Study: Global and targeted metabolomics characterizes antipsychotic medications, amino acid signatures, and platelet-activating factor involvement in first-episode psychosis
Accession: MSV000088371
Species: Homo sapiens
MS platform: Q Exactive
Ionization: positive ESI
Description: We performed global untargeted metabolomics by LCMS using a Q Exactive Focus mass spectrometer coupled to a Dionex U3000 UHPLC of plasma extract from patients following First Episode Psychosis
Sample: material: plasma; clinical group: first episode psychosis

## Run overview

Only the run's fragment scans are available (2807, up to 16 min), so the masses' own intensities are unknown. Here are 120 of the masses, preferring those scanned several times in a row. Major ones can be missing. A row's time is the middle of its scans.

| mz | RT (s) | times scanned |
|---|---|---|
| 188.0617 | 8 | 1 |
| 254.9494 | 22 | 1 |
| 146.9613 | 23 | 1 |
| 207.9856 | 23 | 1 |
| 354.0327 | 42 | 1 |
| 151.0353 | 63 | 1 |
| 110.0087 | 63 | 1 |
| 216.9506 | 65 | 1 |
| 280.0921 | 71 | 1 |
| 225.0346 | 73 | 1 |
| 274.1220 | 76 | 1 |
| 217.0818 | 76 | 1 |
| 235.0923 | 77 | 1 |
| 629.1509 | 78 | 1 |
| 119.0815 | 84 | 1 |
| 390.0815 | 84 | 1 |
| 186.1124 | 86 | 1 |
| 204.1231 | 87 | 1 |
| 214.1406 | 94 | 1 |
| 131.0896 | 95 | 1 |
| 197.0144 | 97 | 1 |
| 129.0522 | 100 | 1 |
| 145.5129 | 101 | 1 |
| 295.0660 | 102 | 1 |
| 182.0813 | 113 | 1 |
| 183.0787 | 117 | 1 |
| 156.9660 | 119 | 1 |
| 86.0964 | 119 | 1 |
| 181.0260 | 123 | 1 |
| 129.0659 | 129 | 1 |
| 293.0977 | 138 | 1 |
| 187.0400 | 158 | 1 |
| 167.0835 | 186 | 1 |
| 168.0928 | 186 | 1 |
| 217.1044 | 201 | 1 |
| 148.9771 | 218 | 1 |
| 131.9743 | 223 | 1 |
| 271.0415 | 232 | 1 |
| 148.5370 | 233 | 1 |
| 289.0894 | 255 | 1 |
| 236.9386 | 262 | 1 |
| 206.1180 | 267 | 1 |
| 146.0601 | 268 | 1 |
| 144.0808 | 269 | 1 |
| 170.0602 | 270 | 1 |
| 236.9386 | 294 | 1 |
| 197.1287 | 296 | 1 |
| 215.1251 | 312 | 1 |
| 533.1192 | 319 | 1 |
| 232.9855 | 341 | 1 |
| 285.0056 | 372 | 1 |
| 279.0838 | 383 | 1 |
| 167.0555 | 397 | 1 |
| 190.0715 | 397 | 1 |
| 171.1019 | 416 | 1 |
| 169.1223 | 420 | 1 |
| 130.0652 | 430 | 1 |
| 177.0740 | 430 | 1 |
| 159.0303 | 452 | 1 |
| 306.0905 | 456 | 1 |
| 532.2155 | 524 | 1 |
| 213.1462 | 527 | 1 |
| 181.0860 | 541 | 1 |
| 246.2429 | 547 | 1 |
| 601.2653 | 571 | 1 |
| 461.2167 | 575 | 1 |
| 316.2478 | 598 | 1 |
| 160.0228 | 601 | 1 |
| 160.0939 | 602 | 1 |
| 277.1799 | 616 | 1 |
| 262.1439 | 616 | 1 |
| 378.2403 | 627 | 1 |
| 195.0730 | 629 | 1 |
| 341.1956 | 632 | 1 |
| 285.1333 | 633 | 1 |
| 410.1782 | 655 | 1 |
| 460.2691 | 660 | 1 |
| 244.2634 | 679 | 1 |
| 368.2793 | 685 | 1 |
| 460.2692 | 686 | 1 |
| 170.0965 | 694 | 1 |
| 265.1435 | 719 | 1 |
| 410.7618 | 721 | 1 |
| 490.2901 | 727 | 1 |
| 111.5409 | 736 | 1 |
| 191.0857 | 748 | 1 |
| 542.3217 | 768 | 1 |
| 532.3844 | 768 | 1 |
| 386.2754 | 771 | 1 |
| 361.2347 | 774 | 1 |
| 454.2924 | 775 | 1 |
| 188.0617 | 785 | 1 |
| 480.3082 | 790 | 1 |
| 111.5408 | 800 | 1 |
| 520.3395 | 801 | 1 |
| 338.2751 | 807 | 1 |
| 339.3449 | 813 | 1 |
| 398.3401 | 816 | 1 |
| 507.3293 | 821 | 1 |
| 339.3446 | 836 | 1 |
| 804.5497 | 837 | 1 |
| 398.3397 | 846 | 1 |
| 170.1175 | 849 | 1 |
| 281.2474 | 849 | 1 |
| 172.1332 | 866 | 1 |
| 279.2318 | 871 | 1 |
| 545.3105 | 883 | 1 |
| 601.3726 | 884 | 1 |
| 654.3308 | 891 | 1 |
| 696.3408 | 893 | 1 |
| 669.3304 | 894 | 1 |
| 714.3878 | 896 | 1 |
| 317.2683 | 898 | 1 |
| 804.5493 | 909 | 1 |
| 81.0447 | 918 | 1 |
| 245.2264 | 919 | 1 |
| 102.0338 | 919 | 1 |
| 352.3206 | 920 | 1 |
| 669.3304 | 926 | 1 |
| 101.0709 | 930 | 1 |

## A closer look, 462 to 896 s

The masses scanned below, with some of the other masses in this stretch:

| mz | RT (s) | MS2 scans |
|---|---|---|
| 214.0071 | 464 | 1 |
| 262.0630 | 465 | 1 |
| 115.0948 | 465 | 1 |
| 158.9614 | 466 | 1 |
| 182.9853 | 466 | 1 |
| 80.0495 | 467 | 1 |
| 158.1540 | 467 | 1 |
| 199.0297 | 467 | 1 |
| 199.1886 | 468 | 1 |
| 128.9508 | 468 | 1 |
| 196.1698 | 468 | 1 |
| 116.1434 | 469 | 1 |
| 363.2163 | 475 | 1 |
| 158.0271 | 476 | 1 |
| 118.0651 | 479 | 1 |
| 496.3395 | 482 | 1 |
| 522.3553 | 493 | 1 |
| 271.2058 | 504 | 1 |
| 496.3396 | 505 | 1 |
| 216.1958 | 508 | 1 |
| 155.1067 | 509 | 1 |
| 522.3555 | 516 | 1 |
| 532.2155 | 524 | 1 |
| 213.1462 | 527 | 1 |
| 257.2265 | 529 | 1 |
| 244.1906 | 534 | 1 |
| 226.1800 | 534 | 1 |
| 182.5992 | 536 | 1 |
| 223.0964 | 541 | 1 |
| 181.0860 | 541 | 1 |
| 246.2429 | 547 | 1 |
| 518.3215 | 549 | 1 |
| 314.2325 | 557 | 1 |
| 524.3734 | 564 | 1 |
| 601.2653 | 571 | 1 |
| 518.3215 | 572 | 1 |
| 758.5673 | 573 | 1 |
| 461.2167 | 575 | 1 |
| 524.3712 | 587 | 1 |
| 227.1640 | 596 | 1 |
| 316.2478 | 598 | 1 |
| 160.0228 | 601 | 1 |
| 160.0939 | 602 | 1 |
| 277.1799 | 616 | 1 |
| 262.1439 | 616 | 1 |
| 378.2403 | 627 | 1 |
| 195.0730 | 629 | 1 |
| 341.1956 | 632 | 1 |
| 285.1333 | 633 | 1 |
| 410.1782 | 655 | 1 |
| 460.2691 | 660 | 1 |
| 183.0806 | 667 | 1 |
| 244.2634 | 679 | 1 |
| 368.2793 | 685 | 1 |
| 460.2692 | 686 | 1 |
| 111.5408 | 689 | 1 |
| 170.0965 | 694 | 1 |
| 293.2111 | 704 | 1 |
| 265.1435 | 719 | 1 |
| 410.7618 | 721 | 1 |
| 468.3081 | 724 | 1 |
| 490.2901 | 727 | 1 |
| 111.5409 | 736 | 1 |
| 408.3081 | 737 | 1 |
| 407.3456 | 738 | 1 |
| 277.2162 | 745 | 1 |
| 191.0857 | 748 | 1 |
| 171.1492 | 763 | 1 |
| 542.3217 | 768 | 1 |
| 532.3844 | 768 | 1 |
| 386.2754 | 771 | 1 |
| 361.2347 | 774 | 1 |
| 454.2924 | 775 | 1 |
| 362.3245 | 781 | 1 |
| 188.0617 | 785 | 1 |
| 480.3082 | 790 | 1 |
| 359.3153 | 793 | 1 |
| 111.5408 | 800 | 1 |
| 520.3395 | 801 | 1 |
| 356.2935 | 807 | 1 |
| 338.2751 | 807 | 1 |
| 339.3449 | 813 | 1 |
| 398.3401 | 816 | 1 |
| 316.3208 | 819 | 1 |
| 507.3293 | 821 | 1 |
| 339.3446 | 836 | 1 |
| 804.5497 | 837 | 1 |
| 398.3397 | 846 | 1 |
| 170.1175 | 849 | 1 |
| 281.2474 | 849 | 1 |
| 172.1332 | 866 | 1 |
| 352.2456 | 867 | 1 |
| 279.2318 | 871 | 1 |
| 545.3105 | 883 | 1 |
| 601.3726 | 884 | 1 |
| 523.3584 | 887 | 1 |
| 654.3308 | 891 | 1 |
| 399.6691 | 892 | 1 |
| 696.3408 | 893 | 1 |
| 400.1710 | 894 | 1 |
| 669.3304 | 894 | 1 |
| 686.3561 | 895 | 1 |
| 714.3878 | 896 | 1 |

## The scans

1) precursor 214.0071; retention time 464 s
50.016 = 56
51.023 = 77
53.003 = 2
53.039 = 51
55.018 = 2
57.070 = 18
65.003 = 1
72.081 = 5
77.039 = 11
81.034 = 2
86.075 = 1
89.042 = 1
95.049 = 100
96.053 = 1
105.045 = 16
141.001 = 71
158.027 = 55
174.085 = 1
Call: No confident formula. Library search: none.

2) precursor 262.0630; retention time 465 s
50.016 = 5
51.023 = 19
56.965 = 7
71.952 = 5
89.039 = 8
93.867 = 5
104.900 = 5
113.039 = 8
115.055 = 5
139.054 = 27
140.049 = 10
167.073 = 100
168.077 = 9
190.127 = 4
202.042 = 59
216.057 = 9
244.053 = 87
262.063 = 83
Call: Mass differences fit H2O to 244.053, C2H4O2 to 202.042. Likely 3-(4-chlorophenyl)-3-pyridin-2-ylpropanoic acid, O=C(O)CC(c1ccc(Cl)cc1)c1ccccn1 (C14H12ClNO2, [M+H]+). Class: Phenylpropanoic acids.
Structure candidates for C14H12ClNO2 [M+H]+, most likely first: 3-(4-chlorophenyl)-3-pyridin-2-ylpropanoic acid, O=C(O)CC(c1ccc(Cl)cc1)c1ccccn1 0.75 | other 0.25

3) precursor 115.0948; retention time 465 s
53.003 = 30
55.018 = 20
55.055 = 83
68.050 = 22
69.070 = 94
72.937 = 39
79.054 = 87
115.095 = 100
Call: Tentatively Caprolactam, OC1=NCCCCC1 (C6H11NO, [M+H]+). What was isolated is the M+1 isotope of that ion.

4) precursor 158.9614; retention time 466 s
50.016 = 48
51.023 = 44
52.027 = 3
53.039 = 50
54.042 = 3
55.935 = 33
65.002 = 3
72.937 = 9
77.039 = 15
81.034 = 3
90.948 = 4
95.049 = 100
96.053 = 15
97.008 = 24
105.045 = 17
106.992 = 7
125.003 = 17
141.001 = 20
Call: No confident formula. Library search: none.

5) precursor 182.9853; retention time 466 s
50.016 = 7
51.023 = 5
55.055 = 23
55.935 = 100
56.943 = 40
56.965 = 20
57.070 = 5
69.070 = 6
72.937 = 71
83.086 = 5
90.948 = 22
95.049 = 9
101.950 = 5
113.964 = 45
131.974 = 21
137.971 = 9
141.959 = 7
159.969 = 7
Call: Reads as inorganic or metal-containing ion.

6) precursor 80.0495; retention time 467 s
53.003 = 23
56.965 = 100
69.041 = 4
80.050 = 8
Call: Composition C5H6N+; not identified further. May be an in-source fragment. Much of the strong signal is not assigned to this ion.

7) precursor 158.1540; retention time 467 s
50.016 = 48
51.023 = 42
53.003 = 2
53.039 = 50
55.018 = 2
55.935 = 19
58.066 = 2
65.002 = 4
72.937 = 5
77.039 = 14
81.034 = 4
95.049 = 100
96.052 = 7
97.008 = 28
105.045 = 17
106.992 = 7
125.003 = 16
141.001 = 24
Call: Ion formula probably C9H20NO+. This spectrum alone may not be enough to confirm it. Much of the strong signal is not assigned to this ion.

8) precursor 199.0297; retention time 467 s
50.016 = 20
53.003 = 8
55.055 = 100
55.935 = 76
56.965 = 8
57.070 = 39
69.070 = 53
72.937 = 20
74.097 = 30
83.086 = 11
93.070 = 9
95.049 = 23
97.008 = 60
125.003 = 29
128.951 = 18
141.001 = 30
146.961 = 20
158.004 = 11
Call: No confident formula. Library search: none.

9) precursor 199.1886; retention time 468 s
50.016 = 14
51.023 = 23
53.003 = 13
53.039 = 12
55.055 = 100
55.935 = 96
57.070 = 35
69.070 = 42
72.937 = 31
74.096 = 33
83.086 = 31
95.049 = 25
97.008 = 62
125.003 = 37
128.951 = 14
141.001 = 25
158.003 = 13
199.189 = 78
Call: By mass alone: 74.096 C4H12N+. No confident formula. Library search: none.

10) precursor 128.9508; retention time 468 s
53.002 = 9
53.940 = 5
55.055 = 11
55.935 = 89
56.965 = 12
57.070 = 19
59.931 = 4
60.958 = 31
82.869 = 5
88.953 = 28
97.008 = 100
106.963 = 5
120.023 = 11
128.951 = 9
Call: Reads as iron adduct ion (FeC2H3NO2+).

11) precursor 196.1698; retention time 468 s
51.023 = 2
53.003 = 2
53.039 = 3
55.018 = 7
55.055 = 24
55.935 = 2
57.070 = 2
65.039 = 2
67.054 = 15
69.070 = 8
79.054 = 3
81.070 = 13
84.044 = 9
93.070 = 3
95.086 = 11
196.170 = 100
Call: C12H22NO+; most likely C12H21NO as [M+H]+. No structure assigned.
Structure candidates for C12H21NO [M+H]+, most likely first: 5-[(E)-oct-1-enyl]pyrrolidin-2-one, CCCCCCC=CC1CCC(=O)N1 0.16 | other 0.84

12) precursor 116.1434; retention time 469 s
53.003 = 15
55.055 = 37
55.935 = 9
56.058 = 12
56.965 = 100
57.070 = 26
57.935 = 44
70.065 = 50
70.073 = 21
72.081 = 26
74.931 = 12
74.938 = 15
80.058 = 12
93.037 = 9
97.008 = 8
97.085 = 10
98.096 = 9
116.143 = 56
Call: Mass differences fit C3H9N to 57.070. Composition C7H18N+; not identified further. A better scan would help confirm this.

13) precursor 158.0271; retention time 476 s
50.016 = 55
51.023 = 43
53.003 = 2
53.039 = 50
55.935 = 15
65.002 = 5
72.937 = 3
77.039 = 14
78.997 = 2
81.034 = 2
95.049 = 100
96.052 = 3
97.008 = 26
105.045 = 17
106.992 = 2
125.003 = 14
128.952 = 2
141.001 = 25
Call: Tentative: Benzenesulfonamide (C6H7NO2S, [M+H]+), NS(=O)(=O)c1ccccc1, or a close isomer.

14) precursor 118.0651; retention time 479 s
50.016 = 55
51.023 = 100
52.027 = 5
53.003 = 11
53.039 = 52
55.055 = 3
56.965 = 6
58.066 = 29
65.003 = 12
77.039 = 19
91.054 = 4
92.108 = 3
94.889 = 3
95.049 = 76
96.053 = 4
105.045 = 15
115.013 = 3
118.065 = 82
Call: Composition C8H8N+; not identified further.

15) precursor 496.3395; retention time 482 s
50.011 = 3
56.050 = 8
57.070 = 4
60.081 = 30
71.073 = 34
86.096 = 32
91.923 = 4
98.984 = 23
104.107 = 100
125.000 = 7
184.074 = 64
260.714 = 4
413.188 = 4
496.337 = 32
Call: LPC 16:0, C24H50NO7P, [M+H]+; lysophosphatidylcholine by its class-specific fragments.

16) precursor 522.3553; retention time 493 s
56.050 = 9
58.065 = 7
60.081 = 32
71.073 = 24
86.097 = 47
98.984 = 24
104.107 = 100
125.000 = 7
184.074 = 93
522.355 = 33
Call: [M+H]+ of LPC 18:1, C26H52NO7P (rule-based lipid annotation). Double-bond position and branching are not determined.

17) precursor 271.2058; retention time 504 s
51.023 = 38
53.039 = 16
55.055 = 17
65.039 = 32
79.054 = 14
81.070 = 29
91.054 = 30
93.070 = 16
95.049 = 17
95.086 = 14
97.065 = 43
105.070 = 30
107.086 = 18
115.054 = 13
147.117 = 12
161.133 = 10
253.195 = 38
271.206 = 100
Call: Composition C19H27O+; not identified further. Class: Steroids and steroid derivatives.
Structure candidates for C19H26O [M+H]+, most likely first: CC12CCC3C(C=CC4=CCCCC43C)C1CCC2=O 0.26 | other 0.74

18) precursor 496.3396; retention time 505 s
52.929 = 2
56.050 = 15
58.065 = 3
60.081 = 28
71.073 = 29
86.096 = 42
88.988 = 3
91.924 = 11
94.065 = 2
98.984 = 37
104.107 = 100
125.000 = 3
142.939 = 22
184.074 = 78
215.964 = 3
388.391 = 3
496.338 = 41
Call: Lipid: LPC 16:0 (C24H50NO7P, [M+H]+). The spectrum gives chain length, not branching or attachment site.

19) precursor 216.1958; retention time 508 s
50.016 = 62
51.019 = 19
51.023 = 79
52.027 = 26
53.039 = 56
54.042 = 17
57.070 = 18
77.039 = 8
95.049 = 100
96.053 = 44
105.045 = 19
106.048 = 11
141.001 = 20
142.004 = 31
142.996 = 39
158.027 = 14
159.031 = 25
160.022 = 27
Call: Composition C12H26NO2+; not identified further. This ion alone may not settle the call.

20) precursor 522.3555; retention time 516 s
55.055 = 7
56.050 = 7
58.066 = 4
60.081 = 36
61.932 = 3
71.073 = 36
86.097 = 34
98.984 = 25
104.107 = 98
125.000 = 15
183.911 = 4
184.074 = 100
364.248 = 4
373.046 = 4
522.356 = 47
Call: Lipid: LPC 18:1 (C26H52NO7P, [M+H]+). The chain is known only by its carbons and double bonds.

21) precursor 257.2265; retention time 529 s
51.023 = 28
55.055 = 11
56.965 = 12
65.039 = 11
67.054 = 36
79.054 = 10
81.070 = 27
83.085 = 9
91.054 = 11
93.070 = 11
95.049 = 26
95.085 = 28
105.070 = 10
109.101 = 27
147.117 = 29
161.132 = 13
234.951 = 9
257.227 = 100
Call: Composition C19H29+; not identified further. Class: Steroids and steroid derivatives.
Structure candidates, most likely first: Androstane-3,17-diol, CC12CCC3C(CCC4CC(O)CCC43C)C1CCC2O as [M+H-2H2O]+ 0.20 | CC12C=CCC1C1CC=C3CCCCC3(C)C1CC2 as [M+H]+ 0.12 | Androstenol, CC12C=CCC1C1CCC3CC(O)CCC3(C)C1CC2 as [M+H-H2O]+ 0.09 | CC12CCCC=C1CCC1C2CCC2(C)C(O)CCC12 as [M+H-H2O]+ 0.06 | CC12CCCC1C1C(O)C=C3CCCCC3(C)C1CC2 as [M+H-H2O]+ 0.05 | other 0.48

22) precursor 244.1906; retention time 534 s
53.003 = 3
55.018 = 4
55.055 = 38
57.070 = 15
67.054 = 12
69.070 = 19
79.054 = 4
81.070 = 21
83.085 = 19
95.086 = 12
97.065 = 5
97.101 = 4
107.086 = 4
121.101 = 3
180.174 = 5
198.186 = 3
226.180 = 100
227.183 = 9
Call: C13H26NO3+; most likely C13H25NO3 as [M+H]+. No structure assigned. Class: Fatty Acyls.

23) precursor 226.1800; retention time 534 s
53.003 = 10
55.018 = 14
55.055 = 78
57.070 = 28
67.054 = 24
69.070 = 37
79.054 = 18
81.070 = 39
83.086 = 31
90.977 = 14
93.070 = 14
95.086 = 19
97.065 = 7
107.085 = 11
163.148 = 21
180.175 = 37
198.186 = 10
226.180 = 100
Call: Comes out with scan 22, and together they fit one molecule, C13H25NO3, as [M+H]+ there and [M+H-H2O]+ here. The ion is then C13H24NO2+.

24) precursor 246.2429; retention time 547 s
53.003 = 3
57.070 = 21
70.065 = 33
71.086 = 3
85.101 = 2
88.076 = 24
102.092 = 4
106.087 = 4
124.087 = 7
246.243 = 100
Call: Composition C14H32NO2+; not identified further.

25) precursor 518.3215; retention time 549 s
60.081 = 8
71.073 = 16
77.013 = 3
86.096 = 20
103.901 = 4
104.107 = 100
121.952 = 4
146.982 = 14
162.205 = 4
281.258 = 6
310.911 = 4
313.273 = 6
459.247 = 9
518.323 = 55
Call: [M+Na]+ of C24H50NO7P. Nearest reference: LPC 16:0; the fit is partial. Branching and the place of the chain on the backbone are not determined. Class: lysophosphatidylcholine.

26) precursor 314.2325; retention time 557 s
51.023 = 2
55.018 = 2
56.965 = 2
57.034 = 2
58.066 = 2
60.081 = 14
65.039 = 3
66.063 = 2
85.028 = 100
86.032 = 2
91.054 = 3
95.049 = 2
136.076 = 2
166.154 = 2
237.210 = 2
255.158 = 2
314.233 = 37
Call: [M+H]+ of CAR 10:1, C17H31NO4 (rule-based lipid annotation). The chain is known only by its carbons and double bonds.

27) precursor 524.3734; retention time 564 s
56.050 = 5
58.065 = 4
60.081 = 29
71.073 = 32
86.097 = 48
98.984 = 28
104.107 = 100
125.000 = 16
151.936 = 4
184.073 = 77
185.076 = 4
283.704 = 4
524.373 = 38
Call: LPC 18:0, C26H54NO7P, [M+H]+; lysophosphatidylcholine by its class-specific fragments.

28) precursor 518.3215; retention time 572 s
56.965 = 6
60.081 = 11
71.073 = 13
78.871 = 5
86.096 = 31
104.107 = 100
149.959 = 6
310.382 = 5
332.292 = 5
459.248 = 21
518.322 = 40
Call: [M+Na]+ of LPC 16:0, C24H50NO7P.

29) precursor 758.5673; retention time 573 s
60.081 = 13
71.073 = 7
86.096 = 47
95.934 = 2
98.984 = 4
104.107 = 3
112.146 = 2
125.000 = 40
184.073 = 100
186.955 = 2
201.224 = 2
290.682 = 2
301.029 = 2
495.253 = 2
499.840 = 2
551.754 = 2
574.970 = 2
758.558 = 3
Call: [M+H]+ of PC 34:2, C42H80NO8P (rule-based lipid annotation). Only the total of carbons and double bonds is known.

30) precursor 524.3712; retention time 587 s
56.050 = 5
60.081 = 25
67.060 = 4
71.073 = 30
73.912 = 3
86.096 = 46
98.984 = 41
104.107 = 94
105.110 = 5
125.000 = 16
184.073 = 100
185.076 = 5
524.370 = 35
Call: [M+H]+ of LPC 18:0, C26H54NO7P (rule-based lipid annotation). Branching and the place of the chain on the backbone are not determined.

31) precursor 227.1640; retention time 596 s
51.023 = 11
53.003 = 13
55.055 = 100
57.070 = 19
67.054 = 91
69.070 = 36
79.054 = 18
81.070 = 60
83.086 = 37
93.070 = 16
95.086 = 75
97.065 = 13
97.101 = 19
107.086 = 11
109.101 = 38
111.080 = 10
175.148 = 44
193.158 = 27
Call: Composition C13H23O3+; not identified further.

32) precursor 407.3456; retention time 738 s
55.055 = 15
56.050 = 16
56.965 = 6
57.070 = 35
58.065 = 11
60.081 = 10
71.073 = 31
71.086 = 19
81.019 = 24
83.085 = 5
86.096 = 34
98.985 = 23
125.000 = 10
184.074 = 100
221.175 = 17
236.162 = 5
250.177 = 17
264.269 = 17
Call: By mass alone: 86.096 C5H12N+, 71.086 C5H11+, 57.070 C4H9+, 56.050 C3H6N+, 55.055 C4H7+. No confident formula. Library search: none.

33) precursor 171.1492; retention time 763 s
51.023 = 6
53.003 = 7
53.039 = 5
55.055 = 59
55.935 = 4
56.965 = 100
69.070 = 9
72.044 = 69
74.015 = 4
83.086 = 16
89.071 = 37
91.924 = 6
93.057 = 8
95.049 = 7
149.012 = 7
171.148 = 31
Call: C9H19N2O+; most likely C9H18N2O as [M+H]+. No structure assigned.
Structure candidates for C9H18N2O [M+H]+, most likely first: 3-Cyclohexyl-1,1-dimethylurea, CN(C)C(=O)NC1CCCCC1 0.39 | other 0.61

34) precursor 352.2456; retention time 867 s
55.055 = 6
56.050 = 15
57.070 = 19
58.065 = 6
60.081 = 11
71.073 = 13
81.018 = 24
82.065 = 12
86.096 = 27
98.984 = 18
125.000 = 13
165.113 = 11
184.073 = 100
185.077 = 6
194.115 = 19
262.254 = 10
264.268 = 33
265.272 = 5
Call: By mass alone: 86.096 C5H12N+, 82.065 C5H8N+, 60.081 C3H10N+, 57.070 C4H9+, 56.050 C3H6N+. No confident formula. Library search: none.

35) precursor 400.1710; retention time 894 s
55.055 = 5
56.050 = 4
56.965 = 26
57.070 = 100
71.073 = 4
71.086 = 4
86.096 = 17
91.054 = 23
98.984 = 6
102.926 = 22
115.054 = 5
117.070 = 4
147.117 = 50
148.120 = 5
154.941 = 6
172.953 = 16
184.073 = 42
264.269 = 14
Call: By mass alone: 147.117 C11H15+, 115.054 C9H7+, 91.054 C7H7+, 86.096 C5H12N+, 57.070 C4H9+. No confident formula. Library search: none.

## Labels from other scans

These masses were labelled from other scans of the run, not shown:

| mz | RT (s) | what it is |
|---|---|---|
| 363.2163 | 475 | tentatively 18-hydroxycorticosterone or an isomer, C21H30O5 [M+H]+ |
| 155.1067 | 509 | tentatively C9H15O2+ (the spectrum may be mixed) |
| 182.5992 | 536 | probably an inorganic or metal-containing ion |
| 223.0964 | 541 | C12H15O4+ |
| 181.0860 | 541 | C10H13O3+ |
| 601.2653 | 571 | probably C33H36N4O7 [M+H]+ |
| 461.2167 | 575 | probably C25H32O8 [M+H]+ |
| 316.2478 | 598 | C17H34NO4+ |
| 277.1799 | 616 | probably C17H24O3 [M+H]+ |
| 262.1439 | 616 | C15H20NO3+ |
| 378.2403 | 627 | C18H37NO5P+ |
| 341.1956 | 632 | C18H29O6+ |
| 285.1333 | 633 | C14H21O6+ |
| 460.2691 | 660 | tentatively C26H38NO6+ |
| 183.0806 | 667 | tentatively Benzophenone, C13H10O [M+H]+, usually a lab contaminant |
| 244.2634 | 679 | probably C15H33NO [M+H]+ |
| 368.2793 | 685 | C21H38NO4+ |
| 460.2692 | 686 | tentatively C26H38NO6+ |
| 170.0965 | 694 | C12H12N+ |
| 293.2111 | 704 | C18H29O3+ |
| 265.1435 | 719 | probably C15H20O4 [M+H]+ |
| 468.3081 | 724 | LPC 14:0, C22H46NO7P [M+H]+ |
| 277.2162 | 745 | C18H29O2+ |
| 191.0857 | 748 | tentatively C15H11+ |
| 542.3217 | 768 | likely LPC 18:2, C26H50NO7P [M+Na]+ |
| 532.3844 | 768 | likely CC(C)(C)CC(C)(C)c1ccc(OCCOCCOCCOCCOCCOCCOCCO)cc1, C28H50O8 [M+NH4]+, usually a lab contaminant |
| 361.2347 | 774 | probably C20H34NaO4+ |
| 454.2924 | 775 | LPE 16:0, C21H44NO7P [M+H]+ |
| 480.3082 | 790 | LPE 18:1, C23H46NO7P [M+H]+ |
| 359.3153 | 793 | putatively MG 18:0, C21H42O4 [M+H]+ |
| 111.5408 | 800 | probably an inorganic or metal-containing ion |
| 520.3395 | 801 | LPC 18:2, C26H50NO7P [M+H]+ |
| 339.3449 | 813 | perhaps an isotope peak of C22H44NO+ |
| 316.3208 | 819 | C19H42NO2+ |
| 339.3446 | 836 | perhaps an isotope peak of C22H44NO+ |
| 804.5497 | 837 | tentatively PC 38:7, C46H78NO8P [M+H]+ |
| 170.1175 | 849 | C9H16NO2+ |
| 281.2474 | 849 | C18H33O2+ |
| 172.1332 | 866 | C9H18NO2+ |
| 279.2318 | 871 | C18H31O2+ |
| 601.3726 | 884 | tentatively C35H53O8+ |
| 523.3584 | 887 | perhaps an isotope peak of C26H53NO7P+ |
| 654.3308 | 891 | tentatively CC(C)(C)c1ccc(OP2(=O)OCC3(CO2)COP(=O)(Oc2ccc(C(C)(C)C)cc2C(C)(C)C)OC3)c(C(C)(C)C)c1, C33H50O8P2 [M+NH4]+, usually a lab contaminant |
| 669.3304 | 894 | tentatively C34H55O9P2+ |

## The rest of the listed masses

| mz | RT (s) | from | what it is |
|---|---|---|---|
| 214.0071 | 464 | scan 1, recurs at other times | unknown (perhaps background, or a peak's tail) |
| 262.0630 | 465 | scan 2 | likely 3-(4-chlorophenyl)-3-pyridin-2-ylpropanoic acid, C14H12ClNO2 [M+H]+ |
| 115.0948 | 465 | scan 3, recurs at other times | perhaps an isotope peak of C6H12NO+ (perhaps background, or a peak's tail) |
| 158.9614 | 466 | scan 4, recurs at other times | unknown (perhaps background, or a peak's tail) |
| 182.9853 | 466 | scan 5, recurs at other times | probably an inorganic or metal-containing ion (perhaps background, or a peak's tail) |
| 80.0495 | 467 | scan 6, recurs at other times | probably C5H6N+ (the spectrum may be mixed) (perhaps background, or a peak's tail) |
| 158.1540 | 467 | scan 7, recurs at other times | tentatively C9H20NO+ (the spectrum may be mixed) (perhaps background, or a peak's tail) |
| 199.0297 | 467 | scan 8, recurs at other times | unknown (perhaps background, or a peak's tail) |
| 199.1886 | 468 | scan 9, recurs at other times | unknown (perhaps background, or a peak's tail) |
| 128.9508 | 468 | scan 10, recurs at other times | probably an iron adduct ion (perhaps background, or a peak's tail) |
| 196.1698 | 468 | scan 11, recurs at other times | probably C12H21NO [M+H]+ (perhaps background, or a peak's tail) |
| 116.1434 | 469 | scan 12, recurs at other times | probably C7H18N+ (perhaps background, or a peak's tail) |
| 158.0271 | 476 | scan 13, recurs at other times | tentatively Benzenesulfonamide or an isomer, C6H7NO2S [M+H]+ (perhaps background, or a peak's tail) |
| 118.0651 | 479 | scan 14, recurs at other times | C8H8N+ (perhaps background, or a peak's tail) |
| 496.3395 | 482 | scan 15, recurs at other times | LPC 16:0, C24H50NO7P [M+H]+ (perhaps background, or a peak's tail) |
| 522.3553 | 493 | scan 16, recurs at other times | LPC 18:1, C26H52NO7P [M+H]+ (perhaps background, or a peak's tail) |
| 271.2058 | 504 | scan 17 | C19H27O+ |
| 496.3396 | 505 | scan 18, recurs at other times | LPC 16:0, C24H50NO7P [M+H]+ (perhaps background, or a peak's tail) |
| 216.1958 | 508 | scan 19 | probably C12H26NO2+ |
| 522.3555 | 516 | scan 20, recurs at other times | LPC 18:1, C26H52NO7P [M+H]+ (perhaps background, or a peak's tail) |
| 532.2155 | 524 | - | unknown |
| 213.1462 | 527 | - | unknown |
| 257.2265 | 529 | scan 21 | C19H29+ |
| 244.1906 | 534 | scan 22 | probably C13H25NO3 [M+H]+ |
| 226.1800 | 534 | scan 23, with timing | probably [M+H-H2O]+ of the molecule that gives 244.1906 (C13H25NO3) |
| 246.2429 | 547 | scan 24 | C14H32NO2+ |
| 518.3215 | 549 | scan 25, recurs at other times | tentatively LPC 16:0 or an isomer, C24H50NO7P [M+Na]+ (perhaps background, or a peak's tail) |
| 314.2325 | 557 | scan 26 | CAR 10:1, C17H31NO4 [M+H]+ |
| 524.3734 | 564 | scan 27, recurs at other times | LPC 18:0, C26H54NO7P [M+H]+ (perhaps background, or a peak's tail) |
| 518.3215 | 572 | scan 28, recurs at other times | LPC 16:0, C24H50NO7P [M+Na]+ (perhaps background, or a peak's tail) |
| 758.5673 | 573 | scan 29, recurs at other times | PC 34:2, C42H80NO8P [M+H]+ (perhaps background, or a peak's tail) |
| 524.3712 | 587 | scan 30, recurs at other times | LPC 18:0, C26H54NO7P [M+H]+ (perhaps background, or a peak's tail) |
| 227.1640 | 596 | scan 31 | C13H23O3+ |
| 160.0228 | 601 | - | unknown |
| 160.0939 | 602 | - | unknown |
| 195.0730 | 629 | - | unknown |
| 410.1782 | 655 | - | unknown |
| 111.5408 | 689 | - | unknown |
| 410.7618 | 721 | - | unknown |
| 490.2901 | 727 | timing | probably [M+Na]+ of the molecule that gives 468.3081 (LPC 14:0) |
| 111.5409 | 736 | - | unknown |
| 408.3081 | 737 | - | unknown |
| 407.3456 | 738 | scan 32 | unknown |
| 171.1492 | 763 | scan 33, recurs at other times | probably C9H18N2O [M+H]+ (perhaps background, or a peak's tail) |
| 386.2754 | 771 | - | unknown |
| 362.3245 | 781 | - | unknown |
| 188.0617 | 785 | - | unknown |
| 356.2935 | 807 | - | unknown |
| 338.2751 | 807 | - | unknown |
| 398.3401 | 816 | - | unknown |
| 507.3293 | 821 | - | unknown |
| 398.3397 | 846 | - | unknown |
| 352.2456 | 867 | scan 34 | unknown |
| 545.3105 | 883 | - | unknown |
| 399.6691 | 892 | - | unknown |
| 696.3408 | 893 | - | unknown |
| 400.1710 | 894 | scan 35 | unknown |
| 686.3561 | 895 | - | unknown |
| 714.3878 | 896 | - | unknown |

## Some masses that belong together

- At 534 s, 2 masses probably come from one molecule, C13H25NO3: 244.1906 [M+H]+ and 226.1800 [M+H-H2O]+.
- At 724 s, 2 masses probably come from one molecule, LPC 14:0 (C22H46NO7P): 468.3081 [M+H]+ and 490.2901 [M+Na]+.